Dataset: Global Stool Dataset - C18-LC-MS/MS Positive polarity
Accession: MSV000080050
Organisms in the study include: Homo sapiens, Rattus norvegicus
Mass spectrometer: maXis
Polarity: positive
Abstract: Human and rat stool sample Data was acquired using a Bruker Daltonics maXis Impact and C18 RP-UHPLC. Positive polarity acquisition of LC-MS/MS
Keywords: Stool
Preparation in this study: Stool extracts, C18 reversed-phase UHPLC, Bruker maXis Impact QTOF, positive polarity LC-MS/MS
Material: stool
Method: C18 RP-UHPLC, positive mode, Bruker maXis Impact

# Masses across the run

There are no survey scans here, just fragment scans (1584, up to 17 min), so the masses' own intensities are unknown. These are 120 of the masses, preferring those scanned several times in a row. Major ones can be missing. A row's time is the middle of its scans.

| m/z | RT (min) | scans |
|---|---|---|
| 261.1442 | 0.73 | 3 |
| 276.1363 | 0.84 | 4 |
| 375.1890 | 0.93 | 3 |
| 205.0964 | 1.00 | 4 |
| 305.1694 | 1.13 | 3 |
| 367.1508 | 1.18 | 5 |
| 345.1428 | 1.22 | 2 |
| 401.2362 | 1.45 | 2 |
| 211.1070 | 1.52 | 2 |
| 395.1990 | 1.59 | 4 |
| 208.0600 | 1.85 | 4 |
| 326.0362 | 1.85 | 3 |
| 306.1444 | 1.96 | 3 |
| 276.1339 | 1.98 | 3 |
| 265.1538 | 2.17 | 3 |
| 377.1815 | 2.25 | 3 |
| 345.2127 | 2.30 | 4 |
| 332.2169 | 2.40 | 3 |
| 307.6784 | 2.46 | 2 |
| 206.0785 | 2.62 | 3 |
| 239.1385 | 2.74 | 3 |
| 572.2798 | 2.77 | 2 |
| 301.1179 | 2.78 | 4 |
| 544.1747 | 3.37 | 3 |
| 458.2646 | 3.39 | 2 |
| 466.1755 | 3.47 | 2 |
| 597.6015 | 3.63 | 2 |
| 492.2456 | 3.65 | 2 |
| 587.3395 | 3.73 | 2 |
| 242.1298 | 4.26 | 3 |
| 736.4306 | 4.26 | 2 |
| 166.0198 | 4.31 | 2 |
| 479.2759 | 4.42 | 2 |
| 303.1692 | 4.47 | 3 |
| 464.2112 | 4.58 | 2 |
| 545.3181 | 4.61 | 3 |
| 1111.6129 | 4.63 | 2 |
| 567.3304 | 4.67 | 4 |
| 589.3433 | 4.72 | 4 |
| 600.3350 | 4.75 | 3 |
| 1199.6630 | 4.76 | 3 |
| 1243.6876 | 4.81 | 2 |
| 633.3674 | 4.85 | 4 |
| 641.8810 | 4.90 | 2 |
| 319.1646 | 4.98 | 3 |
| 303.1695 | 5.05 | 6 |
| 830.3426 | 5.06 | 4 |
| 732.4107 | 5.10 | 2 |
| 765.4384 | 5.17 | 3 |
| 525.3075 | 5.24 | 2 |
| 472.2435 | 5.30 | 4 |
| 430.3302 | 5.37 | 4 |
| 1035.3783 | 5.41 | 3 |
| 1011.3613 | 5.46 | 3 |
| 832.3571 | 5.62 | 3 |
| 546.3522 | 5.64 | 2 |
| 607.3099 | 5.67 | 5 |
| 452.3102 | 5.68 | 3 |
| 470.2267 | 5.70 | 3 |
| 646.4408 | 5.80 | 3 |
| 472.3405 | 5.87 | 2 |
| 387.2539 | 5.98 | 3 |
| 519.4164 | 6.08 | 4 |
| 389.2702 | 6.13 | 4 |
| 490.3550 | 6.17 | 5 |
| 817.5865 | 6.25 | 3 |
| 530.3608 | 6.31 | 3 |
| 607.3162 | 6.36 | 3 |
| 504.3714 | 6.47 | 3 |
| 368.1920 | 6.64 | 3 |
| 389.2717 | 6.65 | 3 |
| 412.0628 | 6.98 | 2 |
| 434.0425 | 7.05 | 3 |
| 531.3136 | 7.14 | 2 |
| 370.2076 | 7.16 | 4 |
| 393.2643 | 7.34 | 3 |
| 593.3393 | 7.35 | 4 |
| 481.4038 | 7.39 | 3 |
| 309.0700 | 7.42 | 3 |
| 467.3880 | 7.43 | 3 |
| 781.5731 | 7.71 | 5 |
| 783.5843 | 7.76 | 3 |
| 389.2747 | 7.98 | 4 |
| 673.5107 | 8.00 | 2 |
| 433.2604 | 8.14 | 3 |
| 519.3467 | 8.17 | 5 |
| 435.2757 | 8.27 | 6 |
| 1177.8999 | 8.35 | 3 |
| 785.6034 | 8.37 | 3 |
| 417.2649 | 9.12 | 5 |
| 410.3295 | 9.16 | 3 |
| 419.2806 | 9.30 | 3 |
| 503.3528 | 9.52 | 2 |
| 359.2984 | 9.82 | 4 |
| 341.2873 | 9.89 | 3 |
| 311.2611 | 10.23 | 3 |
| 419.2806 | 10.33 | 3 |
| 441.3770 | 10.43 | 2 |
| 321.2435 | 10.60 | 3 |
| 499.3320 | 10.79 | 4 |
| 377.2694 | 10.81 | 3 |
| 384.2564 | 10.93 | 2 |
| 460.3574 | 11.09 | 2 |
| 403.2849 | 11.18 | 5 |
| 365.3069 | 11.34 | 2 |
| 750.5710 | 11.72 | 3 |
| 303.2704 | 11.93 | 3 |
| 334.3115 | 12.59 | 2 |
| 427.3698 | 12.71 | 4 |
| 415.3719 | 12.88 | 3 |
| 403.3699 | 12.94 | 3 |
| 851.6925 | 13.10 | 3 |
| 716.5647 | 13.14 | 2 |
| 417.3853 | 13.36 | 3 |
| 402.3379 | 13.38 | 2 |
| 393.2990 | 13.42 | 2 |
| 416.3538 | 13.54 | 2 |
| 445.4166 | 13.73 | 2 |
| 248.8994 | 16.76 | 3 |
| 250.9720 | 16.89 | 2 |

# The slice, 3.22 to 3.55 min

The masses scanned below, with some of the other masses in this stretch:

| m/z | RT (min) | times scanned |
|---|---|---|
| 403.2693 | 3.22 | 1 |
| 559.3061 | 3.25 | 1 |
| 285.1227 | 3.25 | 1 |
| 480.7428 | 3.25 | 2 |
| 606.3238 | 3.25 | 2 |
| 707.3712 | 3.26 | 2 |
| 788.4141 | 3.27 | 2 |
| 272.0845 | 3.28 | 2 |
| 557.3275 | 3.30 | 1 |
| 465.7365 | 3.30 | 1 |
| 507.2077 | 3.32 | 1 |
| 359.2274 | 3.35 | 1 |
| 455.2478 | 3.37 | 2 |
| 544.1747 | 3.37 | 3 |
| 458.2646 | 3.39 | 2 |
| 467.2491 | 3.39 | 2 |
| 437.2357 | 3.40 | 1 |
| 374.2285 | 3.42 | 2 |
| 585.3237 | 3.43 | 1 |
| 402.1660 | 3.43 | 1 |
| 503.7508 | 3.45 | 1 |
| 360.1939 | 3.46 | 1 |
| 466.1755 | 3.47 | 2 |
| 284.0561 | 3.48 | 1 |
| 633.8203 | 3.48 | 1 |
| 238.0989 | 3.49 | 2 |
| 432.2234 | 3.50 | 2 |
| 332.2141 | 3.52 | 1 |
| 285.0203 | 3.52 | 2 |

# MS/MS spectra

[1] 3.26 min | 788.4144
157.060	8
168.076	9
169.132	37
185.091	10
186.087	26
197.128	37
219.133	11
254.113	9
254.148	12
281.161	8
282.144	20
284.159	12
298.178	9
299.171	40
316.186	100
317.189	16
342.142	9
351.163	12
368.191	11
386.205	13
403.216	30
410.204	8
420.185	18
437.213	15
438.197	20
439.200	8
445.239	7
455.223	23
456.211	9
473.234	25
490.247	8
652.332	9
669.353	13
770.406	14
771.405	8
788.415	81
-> Ion formula probably C33H58N9O13+.
Peak assignments: 770.406 C33H56N9O12+ (loss of H2O) | 788.415 C33H58N9O13+ (precursor)

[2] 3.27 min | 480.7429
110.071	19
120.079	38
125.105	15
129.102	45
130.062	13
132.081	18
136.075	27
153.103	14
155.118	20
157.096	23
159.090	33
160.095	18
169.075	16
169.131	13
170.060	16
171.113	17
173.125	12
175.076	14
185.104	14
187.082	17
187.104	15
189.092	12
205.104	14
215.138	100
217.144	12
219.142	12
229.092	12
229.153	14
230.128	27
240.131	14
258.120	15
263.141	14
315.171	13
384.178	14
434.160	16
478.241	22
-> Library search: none. No formula scored well. Low-mass fragments fit 132.081 C9H10N+.

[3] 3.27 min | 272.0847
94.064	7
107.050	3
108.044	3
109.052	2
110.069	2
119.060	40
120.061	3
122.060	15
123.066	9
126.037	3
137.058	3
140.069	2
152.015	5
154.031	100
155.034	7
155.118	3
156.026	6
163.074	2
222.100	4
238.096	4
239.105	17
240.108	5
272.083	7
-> [M+H]+ of C14H13N3OS; best candidate, uncertain: Cc1c(CSc2nc3ccccc3[nH]2)[nH]ccc1=O. Likely class: Benzimidazoles.
Peak assignments: 119.060 C7H7N2+ | 122.060 C7H8NO+ | 154.031 C7H8NOS+
Candidates for C14H13N3OS [M+H]+, with the chance of each: 69% Cc1c(CSc2nc3ccccc3[nH]2)[nH]ccc1=O | 31% other

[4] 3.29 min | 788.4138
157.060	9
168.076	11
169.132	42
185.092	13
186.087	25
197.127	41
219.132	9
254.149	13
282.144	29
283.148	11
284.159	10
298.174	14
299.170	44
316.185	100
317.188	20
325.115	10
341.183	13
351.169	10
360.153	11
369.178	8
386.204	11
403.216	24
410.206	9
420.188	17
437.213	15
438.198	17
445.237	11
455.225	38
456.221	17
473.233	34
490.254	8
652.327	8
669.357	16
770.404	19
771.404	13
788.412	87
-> Ion formula probably C33H58N9O13+.
Peak assignments: 186.087 C7H12N3O3+ | 669.357 C29H49N8O10+ | 770.404 C33H56N9O12+ (loss of H2O) | 788.412 C33H58N9O13+ (precursor)

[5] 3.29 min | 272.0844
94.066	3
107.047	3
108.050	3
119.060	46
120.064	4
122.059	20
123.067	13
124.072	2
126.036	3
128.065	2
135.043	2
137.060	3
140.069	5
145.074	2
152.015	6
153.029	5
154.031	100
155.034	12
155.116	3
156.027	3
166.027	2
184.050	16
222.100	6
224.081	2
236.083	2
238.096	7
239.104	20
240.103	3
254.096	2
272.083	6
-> [M+H]+ of C14H13N3OS; best candidate, uncertain: Cc1c(CSc2nc3ccccc3[nH]2)[nH]ccc1=O. Likely class: Benzimidazoles.
Peak assignments: 119.060 C7H7N2+ | 122.059 C7H8NO+ | 154.031 C7H8NOS+ | 184.050 C10H6N3O+ (loss of C4H8S) | 272.083 C14H14N3OS+ (precursor)
Candidates for C14H13N3OS [M+H]+, with the chance of each: 68% Cc1c(CSc2nc3ccccc3[nH]2)[nH]ccc1=O | 32% other

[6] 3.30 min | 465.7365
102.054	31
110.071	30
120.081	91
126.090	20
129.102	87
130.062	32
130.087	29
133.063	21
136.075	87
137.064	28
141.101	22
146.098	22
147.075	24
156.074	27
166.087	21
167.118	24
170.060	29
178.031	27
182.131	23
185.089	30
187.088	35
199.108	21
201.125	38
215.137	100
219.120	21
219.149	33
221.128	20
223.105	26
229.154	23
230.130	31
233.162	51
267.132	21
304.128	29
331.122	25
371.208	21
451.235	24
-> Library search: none. No formula scored well. Low-mass fragments fit 102.054 C4H8NO2+.

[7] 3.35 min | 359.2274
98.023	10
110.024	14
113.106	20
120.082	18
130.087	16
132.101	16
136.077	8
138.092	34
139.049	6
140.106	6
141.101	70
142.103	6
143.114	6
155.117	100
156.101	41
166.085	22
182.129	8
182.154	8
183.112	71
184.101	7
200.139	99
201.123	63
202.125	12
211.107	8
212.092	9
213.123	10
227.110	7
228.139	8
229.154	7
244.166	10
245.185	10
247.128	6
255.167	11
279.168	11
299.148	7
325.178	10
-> [M+H]+ of C16H30N4O5; a weak lead is Asn-Ile-Leu, CCC(C)C(NC(=O)C(N)CC(N)=O)C(=O)NC(CC(C)C)C(=O)O or something close to it. Likely class: Polypeptides.
Peak assignments: 110.024 C5H4NO2+ | 120.082 C8H10N+ | 130.087 C6H12NO2+ | 136.077 C8H10NO+ | 138.092 C8H12NO+ | 141.101 C7H13N2O+ | 155.117 C8H15N2O+ | 182.129 C9H16N3O+ | 182.154 C11H20NO+ | 183.112 C9H15N2O2+ | 200.139 C9H18N3O2+ | 201.123 C9H17N2O3+ | 211.107 C10H15N2O3+ | 212.092 C10H14NO4+ | 213.123 C10H17N2O3+ | 228.139 C15H18NO+ | 229.154 C11H21N2O3+ | 244.166 C11H22N3O3+ | 247.128 C10H19N2O5+ | 255.167 C8H23N4O5+ | 279.168 C10H23N4O5+ (loss of C6H8)

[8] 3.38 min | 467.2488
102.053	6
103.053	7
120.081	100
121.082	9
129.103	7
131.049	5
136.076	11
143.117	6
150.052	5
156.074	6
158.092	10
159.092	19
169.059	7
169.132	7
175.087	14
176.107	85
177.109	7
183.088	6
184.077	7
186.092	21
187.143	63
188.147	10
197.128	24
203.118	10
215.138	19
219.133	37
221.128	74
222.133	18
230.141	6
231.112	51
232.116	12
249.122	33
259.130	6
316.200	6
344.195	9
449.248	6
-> Ion C22H35N4O7+, likely [M+H]+ of C22H34N4O7; structure open.
Peak assignments: 103.053 C8H7+ | 120.081 C8H10N+ | 129.103 C6H13N2O+ | 131.049 C9H7O+ | 136.076 C8H10NO+ | 143.117 C7H15N2O+ | 150.052 C3H8N3O4+ | 158.092 C6H12N3O2+ | 159.092 C10H11N2+ | 175.087 C10H11N2O+ | 184.077 C12H10NO+ | 186.092 C12H12NO+ | 187.143 C9H19N2O2+ | 197.128 C10H17N2O2+ | 203.118 C12H15N2O+ | 215.138 C10H19N2O3+ | 219.133 C9H19N2O4+ | 221.128 C12H17N2O2+ | 230.141 C11H20NO4+ | 231.112 C13H15N2O2+ | 259.130 C11H19N2O5+
Candidates for C22H34N4O7 [M+H]+, with the chance of each: 16% CC(C)CC(NC(=O)C(NC(=O)C(N)Cc1ccccc1)C(C)O)C(=O)NC(CO)C(=O)O (in silico) | 7% CCC(C)C(NC(=O)C(NC(=O)C(N)Cc1ccccc1)C(C)O)C(=O)NC(CO)C(=O)O (in silico) | 77% other

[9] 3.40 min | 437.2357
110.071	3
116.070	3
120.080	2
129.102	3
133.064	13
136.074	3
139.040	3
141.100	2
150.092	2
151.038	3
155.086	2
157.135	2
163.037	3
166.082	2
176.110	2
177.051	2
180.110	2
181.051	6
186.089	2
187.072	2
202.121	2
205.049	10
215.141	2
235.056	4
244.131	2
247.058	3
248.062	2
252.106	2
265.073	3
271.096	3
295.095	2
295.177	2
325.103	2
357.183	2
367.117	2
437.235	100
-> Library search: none. No formula scored well. Low-mass fragments fit 157.135 C8H17N2O+, 116.070 C5H10NO2+.

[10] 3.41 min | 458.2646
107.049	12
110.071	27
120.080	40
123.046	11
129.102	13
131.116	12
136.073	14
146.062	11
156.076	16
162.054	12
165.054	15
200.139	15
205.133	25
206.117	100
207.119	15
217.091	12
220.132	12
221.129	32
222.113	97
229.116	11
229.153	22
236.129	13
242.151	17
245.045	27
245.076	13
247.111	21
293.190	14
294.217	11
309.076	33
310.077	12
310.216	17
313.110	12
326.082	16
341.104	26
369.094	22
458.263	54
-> Ion C25H36N3O5+, likely [M+H]+ of C25H35N3O5; structure open. Likely class: Phenols. A better scan would help confirm this.
Peak assignments: 107.049 C7H7O+ | 110.071 C5H8N3+ | 120.080 C8H10N+ | 129.102 C6H13N2O+ | 136.073 C3H10N3O3+ | 156.076 C6H10N3O2+ | 200.139 C9H18N3O2+ | 205.133 C12H17N2O+ | 206.117 C12H16NO2+ | 221.129 C12H17N2O2+ | 222.113 C12H16NO3+ | 236.129 C13H18NO3+ | 242.151 C11H20N3O3+ | 245.045 C13H9O5+ | 293.190 C21H25O+ | 294.217 C16H28N3O2+ | 313.110 C18H17O5+ | 458.263 C25H36N3O5+ (precursor)

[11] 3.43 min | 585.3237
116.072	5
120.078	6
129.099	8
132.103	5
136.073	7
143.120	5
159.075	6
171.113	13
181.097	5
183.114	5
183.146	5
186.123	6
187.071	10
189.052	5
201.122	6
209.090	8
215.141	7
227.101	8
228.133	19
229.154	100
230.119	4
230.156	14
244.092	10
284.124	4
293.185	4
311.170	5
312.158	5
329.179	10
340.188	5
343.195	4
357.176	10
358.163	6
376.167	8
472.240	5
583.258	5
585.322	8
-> Ion C26H45N6O9+, likely [M+H]+ of C26H44N6O9; structure open. Likely class: Polypeptides.
Peak assignments: 116.072 C5H10NO2+ | 132.103 C6H14NO2+ | 143.120 C7H15N2O+ | 171.113 C8H15N2O2+ | 181.097 C9H13N2O2+ | 183.114 C9H15N2O2+ | 187.071 C7H11N2O4+ | 215.141 C10H19N2O3+ | 228.133 C5H18N5O5+ | 230.119 C14H16NO2+ | 340.188 C16H26N3O5+ | 358.163 C15H24N3O7+ | 472.240 C20H34N5O8+ | 585.322 C26H45N6O9+ (precursor)

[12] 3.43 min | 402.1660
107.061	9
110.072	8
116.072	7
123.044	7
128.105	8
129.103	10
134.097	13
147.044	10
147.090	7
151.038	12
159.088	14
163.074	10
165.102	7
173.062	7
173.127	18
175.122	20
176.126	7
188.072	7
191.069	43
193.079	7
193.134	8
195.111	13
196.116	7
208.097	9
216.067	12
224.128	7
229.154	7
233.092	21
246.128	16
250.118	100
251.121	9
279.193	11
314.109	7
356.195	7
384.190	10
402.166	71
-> Ion formula probably C20H24N3O6+. A better scan would help confirm this.
Peak assignments: 107.061 C6H7N2+ | 110.072 C5H8N3+ | 116.072 C5H10NO2+ | 123.044 C7H7O2+ | 129.103 C6H13N2O+ | 134.097 C9H12N+ | 147.044 C9H7O2+ | 165.102 C9H13N2O+ | 173.062 C11H9O2+ | 175.122 C11H15N2+ | 188.072 C11H10NO2+ | 193.134 C11H17N2O+ | 208.097 C11H14NO3+ | 216.067 C12H10NO3+ | 224.128 C12H18NO3+ | 233.092 C12H13N2O3+ | 246.128 C18H16N+ | 250.118 C12H16N3O3+ | 402.166 C20H24N3O6+ (precursor)

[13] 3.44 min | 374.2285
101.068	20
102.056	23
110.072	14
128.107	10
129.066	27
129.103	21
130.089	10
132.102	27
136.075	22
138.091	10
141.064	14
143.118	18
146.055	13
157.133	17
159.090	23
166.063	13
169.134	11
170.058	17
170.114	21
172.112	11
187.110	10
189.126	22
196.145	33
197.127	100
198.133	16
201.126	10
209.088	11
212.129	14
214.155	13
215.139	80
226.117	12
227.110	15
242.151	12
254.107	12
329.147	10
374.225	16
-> Ion formula probably C17H32N3O6+. A better scan would help confirm this.
Peak assignments: 102.056 C4H8NO2+ | 110.072 C5H8N3+ | 128.107 C7H14NO+ | 129.066 C5H9N2O2+ | 129.103 C6H13N2O+ | 132.102 C6H14NO2+ | 136.075 C8H10NO+ | 138.091 C8H12NO+ | 143.118 C7H15N2O+ | 157.133 C8H17N2O+ | 166.063 C7H8N3O2+ | 169.134 C9H17N2O+ | 172.112 C12H14N+ | 187.110 C8H15N2O3+ | 189.126 C8H17N2O3+ | 196.145 C10H18N3O+ | 197.127 C10H17N2O2+ | 201.126 C9H17N2O3+ | 212.129 C11H18NO3+ | 214.155 C10H20N3O2+ | 215.139 C10H19N2O3+ | 242.151 C11H20N3O3+
Candidates for C17H31N3O6 [M+H]+, with the chance of each: 6% Glu-Leu-Leu, CC(C)CC(NC(=O)C(CC(C)C)NC(=O)C(N)CCC(=O)O)C(=O)O | 4% Glu-Leu-Ile, CCC(C)C(NC(=O)C(CC(C)C)NC(=O)C(N)CCC(=O)O)C(=O)O | 4% CC(C)CC(NC(=O)C(CC(C)C)NC(=O)CCC(N)C(=O)O)C(=O)O | 4% Glu-Ile-Leu, CCC(C)C(NC(=O)C(N)CCC(=O)O)C(=O)NC(CC(C)C)C(=O)O | 82% other

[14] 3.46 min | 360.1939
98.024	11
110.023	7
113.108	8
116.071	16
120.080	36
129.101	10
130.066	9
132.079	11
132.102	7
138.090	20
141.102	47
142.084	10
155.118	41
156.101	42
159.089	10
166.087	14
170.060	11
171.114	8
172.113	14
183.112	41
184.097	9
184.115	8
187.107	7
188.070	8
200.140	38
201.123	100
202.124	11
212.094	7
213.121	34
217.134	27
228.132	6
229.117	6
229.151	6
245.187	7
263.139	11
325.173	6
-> Ion C19H26N3O4+, likely [M+H]+ of C19H25N3O4; structure open.
Peak assignments: 98.024 C4H4NO2+ | 113.108 C6H13N2+ | 116.071 C5H10NO2+ | 120.080 C8H10N+ | 129.101 C6H13N2O+ | 130.066 C9H8N+ | 132.102 C6H14NO2+ | 141.102 C7H13N2O+ | 155.118 C8H15N2O+ | 166.087 C9H12NO2+ | 170.060 C11H8NO+ | 171.114 C8H15N2O2+ | 172.113 C12H14N+ | 183.112 C9H15N2O2+ | 184.097 C9H14NO3+ | 187.107 C8H15N2O3+ | 188.070 C11H10NO2+ | 200.140 C9H18N3O2+ | 201.123 C9H17N2O3+ | 212.094 C10H14NO4+ | 217.134 C13H17N2O+ | 229.117 C10H17N2O4+ | 263.139 C14H19N2O3+ (loss of C5H7NO)
Candidates for C19H25N3O4 [M+H]+, with the chance of each: 16% Phe-Pro-Pro, NC(Cc1ccccc1)C(=O)N1CCCC1C(=O)N1CCCC1C(=O)O | 7% COC(=O)C(CCC(N)=O)N1C(=O)C2Cc3ccccc3CN2C1(C)C | 77% other

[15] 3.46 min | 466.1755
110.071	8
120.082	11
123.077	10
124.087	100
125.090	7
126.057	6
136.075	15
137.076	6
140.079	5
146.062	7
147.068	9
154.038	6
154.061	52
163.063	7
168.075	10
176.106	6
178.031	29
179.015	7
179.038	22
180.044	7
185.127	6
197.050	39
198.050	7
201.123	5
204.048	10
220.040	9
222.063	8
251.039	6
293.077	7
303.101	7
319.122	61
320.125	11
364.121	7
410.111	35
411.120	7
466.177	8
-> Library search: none. No formula scored well. Losses from the precursor: C4H8 to 410.111. Low-mass fragments fit 126.057 C6H8NO2+, 120.082 C8H10N+.

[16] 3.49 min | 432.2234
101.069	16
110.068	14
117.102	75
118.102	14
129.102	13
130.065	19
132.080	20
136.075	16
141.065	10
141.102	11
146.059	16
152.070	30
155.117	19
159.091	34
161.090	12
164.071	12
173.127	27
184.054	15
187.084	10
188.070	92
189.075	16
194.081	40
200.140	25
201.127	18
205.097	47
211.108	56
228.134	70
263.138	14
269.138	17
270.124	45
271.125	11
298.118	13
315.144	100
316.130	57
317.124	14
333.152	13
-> Likely CC(C)C(N)C(=O)NC(CCC(N)=O)C(=O)NC(Cc1c[nH]c2ccccc12)C(=O)O or a close isomer (C21H29N5O5, [M+H]+).
Peak assignments: 117.102 C5H13N2O+ | 129.102 C6H13N2O+ | 130.065 C9H8N+ | 141.102 C7H13N2O+ | 164.071 C9H10NO2+ | 187.084 C6H11N4O3+ | 200.140 C9H18N3O2+ | 205.097 C11H13N2O2+ | 211.108 C10H15N2O3+ | 228.134 C10H18N3O3+ | 270.124 C15H16N3O2+ | 315.144 C16H19N4O3+ | 316.130 C16H18N3O4+ | 317.124 C15H17N4O4+

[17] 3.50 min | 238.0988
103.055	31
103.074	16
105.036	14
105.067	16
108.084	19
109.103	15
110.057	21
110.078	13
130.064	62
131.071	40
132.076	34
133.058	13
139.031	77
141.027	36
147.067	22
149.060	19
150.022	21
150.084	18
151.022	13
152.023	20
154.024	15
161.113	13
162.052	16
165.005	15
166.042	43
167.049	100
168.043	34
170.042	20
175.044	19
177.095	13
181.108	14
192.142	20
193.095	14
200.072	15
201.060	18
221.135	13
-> The ion is C13H17ClNO+. A better scan would help confirm this. Some main peaks are unassigned, so the spectrum may be mixed.

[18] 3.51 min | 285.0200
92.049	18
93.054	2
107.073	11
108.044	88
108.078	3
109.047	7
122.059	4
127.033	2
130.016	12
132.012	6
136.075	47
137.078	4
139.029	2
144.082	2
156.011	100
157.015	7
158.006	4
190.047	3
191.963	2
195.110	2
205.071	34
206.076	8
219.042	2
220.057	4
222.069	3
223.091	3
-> Likely Sulfaclozine, Nc1ccc(S(=O)(=O)Nc2cncc(Cl)n2)cc1 or a close isomer (C10H9ClN4O2S, [M+H]+). A better scan would help confirm this.
Peak assignments: 92.049 C6H6N+ | 108.044 C6H6NO+ | 130.016 C4H5ClN3+ | 132.012 C4H6NO2S+
Candidates for C10H9ClN4O2S [M+H]+, with the chance of each: 31% Sulfaclozine, Nc1ccc(S(=O)(=O)Nc2cncc(Cl)n2)cc1 | 19% Sulfachloropyridazine, Nc1ccc(S(=O)(=O)Nc2ccc(Cl)nn2)cc1 | 4% sulfachlorpyrazine, Nc1ccc(S(=O)(=O)Nc2cnc(Cl)cn2)cc1 | 46% other

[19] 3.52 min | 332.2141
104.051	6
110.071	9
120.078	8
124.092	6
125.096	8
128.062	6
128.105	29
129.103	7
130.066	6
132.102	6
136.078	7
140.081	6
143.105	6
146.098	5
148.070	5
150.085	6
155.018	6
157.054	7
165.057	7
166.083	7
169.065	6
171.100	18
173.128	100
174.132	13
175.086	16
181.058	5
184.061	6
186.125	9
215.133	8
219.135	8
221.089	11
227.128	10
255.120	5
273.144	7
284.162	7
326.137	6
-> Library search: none. No formula scored well. Low-mass fragments fit 146.098 C10H12N+, 130.066 C9H8N+, 104.051 C7H6N+.

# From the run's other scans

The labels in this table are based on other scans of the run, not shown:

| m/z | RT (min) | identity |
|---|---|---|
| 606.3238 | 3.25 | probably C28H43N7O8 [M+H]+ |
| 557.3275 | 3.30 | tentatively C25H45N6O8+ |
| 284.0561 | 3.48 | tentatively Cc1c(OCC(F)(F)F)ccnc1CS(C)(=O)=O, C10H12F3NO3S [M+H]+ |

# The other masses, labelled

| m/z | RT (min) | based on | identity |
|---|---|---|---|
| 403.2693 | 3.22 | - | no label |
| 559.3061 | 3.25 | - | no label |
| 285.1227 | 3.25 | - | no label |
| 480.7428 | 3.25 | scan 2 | no label |
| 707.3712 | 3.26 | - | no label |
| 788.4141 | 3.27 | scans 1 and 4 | tentatively C33H58N9O13+ |
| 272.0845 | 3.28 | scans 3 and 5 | tentatively Cc1c(CSc2nc3ccccc3[nH]2)[nH]ccc1=O, C14H13N3OS [M+H]+ |
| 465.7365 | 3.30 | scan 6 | no label |
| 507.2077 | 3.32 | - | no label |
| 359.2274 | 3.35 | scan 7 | tentatively Asn-Ile-Leu or an isomer, C16H30N4O5 [M+H]+ |
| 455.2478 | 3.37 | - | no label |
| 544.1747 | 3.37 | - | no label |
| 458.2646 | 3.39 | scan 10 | probably C25H35N3O5 [M+H]+ |
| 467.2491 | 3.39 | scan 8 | probably C22H34N4O7 [M+H]+ |
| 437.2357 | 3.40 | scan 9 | no label |
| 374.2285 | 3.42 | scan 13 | tentatively C17H32N3O6+ |
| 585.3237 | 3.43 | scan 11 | probably C26H44N6O9 [M+H]+ |
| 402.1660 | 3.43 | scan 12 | tentatively C20H24N3O6+ |
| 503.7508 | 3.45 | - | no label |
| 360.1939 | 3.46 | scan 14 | probably C19H25N3O4 [M+H]+ |
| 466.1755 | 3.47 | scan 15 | no label |
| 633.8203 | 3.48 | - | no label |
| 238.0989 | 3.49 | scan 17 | probably C13H17ClNO+ (the spectrum may be mixed) |
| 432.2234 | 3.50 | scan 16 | likely CC(C)C(N)C(=O)NC(CCC(N)=O)C(=O)NC(Cc1c[nH]c2ccccc12)C(=O)O or an isomer, C21H29N5O5 [M+H]+ |
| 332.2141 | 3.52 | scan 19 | no label |
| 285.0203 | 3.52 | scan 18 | likely Sulfaclozine or an isomer, C10H9ClN4O2S [M+H]+, often an added standard |